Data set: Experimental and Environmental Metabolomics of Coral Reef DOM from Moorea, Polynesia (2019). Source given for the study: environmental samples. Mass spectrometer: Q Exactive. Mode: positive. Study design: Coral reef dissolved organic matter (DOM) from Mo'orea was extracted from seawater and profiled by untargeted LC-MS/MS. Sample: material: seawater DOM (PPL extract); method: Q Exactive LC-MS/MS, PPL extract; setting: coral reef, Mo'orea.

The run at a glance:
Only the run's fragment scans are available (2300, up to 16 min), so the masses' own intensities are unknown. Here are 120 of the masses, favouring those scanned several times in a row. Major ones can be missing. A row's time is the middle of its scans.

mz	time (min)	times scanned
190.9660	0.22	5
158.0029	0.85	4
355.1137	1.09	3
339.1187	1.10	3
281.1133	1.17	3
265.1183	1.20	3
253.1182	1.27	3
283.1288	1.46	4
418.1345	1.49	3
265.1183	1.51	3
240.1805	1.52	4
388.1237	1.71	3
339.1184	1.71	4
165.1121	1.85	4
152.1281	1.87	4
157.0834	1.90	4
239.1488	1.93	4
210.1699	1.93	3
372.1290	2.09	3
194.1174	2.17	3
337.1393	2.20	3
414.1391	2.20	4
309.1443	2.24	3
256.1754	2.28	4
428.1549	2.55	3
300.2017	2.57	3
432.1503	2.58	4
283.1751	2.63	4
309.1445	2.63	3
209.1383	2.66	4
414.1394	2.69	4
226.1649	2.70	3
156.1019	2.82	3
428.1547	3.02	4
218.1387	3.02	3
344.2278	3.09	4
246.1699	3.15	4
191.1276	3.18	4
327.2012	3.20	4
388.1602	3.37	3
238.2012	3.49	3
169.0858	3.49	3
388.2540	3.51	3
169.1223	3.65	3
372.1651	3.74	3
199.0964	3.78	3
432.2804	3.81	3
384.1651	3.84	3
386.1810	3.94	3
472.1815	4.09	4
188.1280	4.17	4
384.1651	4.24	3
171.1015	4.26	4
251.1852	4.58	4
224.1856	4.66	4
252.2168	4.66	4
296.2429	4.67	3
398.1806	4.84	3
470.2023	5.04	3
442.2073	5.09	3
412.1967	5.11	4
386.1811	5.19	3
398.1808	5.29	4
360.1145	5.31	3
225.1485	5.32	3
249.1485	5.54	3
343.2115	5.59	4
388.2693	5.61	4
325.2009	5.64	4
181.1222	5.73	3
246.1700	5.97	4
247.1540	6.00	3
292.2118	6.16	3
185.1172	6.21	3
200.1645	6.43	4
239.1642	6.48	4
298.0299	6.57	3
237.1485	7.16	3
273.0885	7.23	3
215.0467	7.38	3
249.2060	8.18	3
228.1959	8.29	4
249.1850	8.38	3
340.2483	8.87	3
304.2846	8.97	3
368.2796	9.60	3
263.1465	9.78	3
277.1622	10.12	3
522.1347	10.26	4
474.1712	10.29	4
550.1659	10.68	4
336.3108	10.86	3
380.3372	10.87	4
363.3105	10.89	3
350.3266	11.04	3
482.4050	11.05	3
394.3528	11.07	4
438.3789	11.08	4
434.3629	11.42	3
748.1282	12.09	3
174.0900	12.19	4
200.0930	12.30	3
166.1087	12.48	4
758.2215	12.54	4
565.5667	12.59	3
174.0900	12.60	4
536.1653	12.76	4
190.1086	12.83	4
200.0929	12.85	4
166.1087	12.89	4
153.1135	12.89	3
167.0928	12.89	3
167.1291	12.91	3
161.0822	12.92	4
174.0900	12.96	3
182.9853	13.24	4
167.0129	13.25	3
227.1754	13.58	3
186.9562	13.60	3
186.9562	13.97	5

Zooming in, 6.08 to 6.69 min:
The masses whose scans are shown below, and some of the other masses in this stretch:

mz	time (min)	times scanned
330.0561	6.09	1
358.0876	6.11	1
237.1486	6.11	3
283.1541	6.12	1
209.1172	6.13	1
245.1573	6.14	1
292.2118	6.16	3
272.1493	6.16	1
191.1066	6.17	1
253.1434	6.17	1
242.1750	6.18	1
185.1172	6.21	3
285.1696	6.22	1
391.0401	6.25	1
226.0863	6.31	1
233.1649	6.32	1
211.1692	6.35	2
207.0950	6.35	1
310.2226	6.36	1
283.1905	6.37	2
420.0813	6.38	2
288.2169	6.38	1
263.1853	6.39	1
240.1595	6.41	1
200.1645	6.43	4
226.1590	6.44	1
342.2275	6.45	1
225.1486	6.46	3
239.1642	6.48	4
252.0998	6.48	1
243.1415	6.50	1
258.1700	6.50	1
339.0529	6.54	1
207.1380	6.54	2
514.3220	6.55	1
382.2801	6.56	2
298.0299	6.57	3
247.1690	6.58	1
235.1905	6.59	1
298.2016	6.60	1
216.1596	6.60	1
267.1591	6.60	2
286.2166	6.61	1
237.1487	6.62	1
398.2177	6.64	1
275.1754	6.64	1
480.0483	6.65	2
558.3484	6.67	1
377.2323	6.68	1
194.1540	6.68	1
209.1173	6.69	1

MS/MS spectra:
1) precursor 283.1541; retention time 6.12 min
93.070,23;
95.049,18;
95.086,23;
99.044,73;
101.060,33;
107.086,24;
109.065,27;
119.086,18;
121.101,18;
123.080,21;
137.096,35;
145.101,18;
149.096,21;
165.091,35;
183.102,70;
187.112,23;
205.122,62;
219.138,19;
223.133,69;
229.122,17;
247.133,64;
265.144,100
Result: Composition C15H23O5+; not identified further.

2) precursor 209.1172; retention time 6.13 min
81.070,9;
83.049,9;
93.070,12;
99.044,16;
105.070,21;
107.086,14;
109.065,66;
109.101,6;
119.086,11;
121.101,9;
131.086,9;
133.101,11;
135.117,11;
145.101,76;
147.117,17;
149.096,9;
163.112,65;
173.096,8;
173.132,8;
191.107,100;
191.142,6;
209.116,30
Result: Composition C12H17O3+; not identified further.

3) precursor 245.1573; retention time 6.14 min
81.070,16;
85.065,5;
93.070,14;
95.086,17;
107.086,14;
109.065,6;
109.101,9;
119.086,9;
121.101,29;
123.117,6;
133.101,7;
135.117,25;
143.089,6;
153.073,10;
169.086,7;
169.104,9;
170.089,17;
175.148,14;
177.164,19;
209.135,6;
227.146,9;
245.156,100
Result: Tentative formulas, best first: C13H25O2S+ 0.74. Under C13H25O2S+: peaks explained: 177.164 C13H21+, 135.117 C10H15+, 121.101 C9H13+, 95.086 C7H11+. Losses from the precursor: H2O to 227.146, 2 H2O to 209.135.

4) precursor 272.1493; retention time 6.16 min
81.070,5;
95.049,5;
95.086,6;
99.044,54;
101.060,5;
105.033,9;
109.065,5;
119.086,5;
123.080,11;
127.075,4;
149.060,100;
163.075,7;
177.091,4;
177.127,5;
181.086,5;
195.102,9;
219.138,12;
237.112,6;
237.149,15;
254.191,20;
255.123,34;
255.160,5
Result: Assigned product ions: 255.123 C13H19O5+, 149.060 C9H9O2+, 99.044 C5H7O2+. C13H22NO5+; most likely C13H18O5 as [M+NH4]+. No structure assigned.

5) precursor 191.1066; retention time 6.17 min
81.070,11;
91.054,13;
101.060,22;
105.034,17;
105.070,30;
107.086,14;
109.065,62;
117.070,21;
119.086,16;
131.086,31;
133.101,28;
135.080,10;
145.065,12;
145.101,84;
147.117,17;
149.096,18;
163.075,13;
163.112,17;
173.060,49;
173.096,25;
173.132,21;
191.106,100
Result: Assigned product ions: 145.101 C11H13+, 131.086 C10H11+, 109.065 C7H9O+, 105.070 C8H9+. Composition C12H15O2+; not identified further.

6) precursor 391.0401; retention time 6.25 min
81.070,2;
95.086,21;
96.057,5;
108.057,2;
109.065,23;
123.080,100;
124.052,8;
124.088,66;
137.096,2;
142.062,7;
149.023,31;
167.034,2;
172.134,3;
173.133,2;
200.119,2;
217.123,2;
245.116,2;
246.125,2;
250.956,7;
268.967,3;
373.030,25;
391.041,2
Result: Tentative formulas, best first: C12H17NaO11P+ 0.40; C19H16ClO5S+ 0.13. Losses from the precursor: H2O to 373.030. Small ions: 123.080 C8H11O+, 109.065 C7H9O+, 95.086 C7H11+.

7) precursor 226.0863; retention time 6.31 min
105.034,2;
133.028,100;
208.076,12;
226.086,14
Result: Peaks explained: 208.076 C14H10NO+, 133.028 C8H5O2+. C14H12NO2+; most likely C14H11NO2 as [M+H]+. No structure assigned.

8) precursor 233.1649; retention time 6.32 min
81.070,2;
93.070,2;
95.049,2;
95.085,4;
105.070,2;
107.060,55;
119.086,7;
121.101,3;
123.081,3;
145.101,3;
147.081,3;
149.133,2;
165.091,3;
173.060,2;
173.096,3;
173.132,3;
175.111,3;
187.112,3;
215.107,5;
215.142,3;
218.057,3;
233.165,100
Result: Ion formula probably C14H21N2O+.

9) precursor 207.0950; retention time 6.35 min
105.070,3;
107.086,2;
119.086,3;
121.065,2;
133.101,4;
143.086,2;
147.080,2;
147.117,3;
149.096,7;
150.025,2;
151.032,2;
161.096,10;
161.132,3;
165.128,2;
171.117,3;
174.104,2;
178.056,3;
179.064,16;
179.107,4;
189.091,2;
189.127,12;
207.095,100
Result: Ion formula probably C11H15N2S+.

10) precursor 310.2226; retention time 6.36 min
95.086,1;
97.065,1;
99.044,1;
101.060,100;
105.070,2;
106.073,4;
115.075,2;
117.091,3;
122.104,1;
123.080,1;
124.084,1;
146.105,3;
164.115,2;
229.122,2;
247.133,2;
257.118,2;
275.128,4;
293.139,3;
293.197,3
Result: C14H32NO6+; most likely C14H28O6 as [M+NH4]+. No structure assigned.

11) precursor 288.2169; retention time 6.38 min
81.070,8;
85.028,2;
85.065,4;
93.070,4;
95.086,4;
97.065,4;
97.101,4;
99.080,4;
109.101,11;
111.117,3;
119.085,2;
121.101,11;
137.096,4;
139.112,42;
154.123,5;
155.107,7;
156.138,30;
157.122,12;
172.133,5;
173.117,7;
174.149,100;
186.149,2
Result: Composition C15H30NO4+; not identified further.

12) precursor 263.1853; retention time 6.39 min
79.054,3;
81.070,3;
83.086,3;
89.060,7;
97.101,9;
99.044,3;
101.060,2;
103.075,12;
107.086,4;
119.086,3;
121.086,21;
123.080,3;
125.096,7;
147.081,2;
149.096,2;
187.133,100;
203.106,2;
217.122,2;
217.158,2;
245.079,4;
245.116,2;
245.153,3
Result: C13H27O5+; most likely C13H26O5 as [M+H]+. No structure assigned. Likely class: Fatty Acyls.
Candidates for C13H26O5 [M+H]+, with the chance of each: COCCOCCOC(=O)CCCCCCCO (in silico), p=17% | none of these, p=83%

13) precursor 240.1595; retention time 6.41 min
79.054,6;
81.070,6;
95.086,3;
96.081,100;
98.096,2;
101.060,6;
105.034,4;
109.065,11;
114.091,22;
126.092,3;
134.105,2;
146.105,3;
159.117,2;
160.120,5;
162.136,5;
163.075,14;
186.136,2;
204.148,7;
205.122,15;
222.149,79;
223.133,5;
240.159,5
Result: Fragments: 222.149 C13H20NO2+, 205.122 C13H17O2+, 114.091 C6H12NO+, 96.081 C6H10N+. Composition C13H22NO3+; not identified further.

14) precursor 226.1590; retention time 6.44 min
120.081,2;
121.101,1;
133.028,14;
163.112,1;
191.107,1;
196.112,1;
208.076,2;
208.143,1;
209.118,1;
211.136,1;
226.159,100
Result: Small ions: 120.081 C8H10N+.

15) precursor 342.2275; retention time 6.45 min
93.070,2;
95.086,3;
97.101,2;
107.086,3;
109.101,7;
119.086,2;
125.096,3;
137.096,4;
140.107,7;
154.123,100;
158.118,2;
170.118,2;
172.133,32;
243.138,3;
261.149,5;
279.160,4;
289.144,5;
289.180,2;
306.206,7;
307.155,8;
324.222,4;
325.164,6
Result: C18H32NO5+; most likely C18H31NO5 as [M+H]+. No structure assigned.

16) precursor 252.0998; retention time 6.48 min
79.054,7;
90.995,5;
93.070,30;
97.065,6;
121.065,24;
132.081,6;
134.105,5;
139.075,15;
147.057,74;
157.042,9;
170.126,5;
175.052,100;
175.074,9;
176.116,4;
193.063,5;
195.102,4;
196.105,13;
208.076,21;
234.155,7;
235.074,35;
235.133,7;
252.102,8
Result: Assigned product ions: 175.052 C8H12ClO2+, 147.057 C7H12ClO+. C10H19ClNO4+; most likely C10H15ClO4 as [M+NH4]+. No structure assigned.

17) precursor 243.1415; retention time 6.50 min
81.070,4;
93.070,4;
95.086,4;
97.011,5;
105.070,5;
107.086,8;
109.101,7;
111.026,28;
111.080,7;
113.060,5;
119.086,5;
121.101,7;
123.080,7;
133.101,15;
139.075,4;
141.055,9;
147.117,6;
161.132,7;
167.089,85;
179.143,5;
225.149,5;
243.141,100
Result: Ion formula probably C13H23O2S+. This scan alone may not settle the call.

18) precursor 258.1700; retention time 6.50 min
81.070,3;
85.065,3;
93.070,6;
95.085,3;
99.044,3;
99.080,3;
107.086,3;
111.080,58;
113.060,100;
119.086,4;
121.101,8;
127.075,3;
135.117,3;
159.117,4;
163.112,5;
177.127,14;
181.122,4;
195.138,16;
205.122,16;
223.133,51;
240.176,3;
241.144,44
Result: Fragment formulas: 223.133 C13H19O3+, 113.060 C6H9O2+, 111.080 C7H11O+. Composition C13H24NO4+; not identified further. Likely class: Lactones.

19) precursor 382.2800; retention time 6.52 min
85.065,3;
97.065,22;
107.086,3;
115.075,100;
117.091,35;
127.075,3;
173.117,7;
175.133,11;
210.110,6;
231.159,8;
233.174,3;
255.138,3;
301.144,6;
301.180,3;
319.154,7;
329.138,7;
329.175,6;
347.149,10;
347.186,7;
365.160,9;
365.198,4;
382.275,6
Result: Assigned ions: 117.091 C6H13O2+, 115.075 C6H11O2+. C18H40NO7+; most likely C18H36O7 as [M+NH4]+. No structure assigned. Likely class: Organooxygen compounds.
Candidates for C18H36O7 [M+NH4]+, with the chance of each: CC(O)COC(C)COC(C)COC(C)COC(C)COCC1CO1 (in silico), p=7% | CC(O)COC(C)COCC(C)OCC(C)OCC1COC(C)(C)O1, p=4% | CC(=O)COCC(C)OCC(C)OCC(C)OCC(C)OCC(C)O (in silico), p=3% | none of these, p=86%

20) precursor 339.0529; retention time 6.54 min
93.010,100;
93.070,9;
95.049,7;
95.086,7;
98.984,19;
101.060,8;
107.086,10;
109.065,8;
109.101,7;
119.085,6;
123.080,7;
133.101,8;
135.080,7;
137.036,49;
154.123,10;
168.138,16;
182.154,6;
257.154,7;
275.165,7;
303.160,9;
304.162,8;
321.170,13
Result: Peaks explained: 137.036 C5H10ClO2+, 98.984 CH4ClO3+, 93.010 C3H6ClO+. Ion formula probably C11H22Cl3O5+.
Candidates for C11H21Cl3O5 [M+H]+, with the chance of each: OC(CCl)COCCOCC(CCl)OCC(O)CCl, p=12% | none of these, p=88%

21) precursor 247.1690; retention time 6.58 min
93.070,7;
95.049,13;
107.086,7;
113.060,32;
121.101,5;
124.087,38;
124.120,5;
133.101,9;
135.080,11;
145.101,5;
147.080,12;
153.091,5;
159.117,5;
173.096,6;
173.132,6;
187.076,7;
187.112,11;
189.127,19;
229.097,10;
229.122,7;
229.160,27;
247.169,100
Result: Fragment formulas: 229.160 C16H21O+, 189.127 C13H17O+, 113.060 C6H9O2+. Composition C16H23O2+; not identified further.

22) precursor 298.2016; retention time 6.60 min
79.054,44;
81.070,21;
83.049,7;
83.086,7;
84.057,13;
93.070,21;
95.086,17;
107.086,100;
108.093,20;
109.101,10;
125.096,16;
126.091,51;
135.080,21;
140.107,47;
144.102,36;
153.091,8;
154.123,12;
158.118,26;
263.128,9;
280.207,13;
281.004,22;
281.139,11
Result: Ion formula probably C16H28NO4+.

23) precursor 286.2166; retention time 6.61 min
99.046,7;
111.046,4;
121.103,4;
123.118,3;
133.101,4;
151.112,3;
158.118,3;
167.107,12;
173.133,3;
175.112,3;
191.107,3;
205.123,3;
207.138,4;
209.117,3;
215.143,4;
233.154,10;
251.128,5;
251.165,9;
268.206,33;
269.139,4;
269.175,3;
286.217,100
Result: Ion formula probably C19H28NO+.

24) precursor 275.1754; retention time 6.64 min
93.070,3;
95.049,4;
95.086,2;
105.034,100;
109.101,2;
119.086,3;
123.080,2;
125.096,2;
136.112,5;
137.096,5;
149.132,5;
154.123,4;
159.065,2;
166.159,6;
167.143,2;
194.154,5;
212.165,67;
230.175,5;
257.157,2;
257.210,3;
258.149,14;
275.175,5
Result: C16H23N2O2+; most likely C16H22N2O2 as [M+H]+. No structure assigned.

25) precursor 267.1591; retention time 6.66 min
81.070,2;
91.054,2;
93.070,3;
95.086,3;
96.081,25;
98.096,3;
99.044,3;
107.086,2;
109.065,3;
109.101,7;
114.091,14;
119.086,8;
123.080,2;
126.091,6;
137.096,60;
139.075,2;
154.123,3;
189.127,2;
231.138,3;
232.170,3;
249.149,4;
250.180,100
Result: C15H23O4+; most likely C15H22O4 as [M+H]+. No structure assigned. Some main peaks are unassigned, so the spectrum may be mixed.

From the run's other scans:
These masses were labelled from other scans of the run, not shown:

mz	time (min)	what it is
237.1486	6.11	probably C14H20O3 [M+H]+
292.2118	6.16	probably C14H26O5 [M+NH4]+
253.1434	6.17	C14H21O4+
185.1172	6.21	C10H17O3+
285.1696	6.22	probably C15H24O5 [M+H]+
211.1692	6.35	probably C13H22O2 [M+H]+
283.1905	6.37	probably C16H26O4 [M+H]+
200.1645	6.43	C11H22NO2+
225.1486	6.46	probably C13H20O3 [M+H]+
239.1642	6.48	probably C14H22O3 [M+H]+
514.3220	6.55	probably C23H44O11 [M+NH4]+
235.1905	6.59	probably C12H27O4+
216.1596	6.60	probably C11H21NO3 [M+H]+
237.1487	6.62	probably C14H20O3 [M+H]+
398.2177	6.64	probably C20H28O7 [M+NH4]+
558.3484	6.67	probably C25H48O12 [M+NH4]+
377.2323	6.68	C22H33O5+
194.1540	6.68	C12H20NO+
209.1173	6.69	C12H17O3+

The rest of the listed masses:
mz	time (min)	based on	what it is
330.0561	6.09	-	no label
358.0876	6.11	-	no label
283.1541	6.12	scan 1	C15H23O5+
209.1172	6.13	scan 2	C12H17O3+
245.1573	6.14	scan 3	no label
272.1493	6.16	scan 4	probably C13H18O5 [M+NH4]+
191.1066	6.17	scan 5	C12H15O2+
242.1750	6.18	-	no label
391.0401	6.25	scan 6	no label
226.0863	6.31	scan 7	probably C14H11NO2 [M+H]+
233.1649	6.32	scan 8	tentatively C14H21N2O+
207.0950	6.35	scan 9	tentatively C11H15N2S+
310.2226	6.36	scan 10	probably C14H28O6 [M+NH4]+
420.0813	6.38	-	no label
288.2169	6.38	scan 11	C15H30NO4+
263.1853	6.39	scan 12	probably C13H26O5 [M+H]+
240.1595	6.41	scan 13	C13H22NO3+
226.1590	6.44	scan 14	no label
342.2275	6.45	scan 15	probably C18H31NO5 [M+H]+
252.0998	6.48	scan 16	probably C10H15ClO4 [M+NH4]+
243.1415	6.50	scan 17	tentatively C13H23O2S+
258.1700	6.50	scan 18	C13H24NO4+
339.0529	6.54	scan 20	tentatively C11H22Cl3O5+
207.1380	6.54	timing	probably [M+H-H2O]+ of the molecule that gives 225.1486 (C13H20O3)
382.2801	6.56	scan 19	probably C18H36O7 [M+NH4]+
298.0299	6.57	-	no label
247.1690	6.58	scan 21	C16H23O2+
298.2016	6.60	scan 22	tentatively C16H28NO4+
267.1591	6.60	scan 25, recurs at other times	probably C15H22O4 [M+H]+ (the spectrum may be mixed) (perhaps background, or a peak's tail)
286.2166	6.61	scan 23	tentatively C19H28NO+
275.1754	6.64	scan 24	probably C16H22N2O2 [M+H]+
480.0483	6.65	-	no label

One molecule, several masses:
- At 6.46 min, 2 masses probably come from one molecule, C13H20O3: 225.1486 [M+H]+ and 207.1380 [M+H-H2O]+.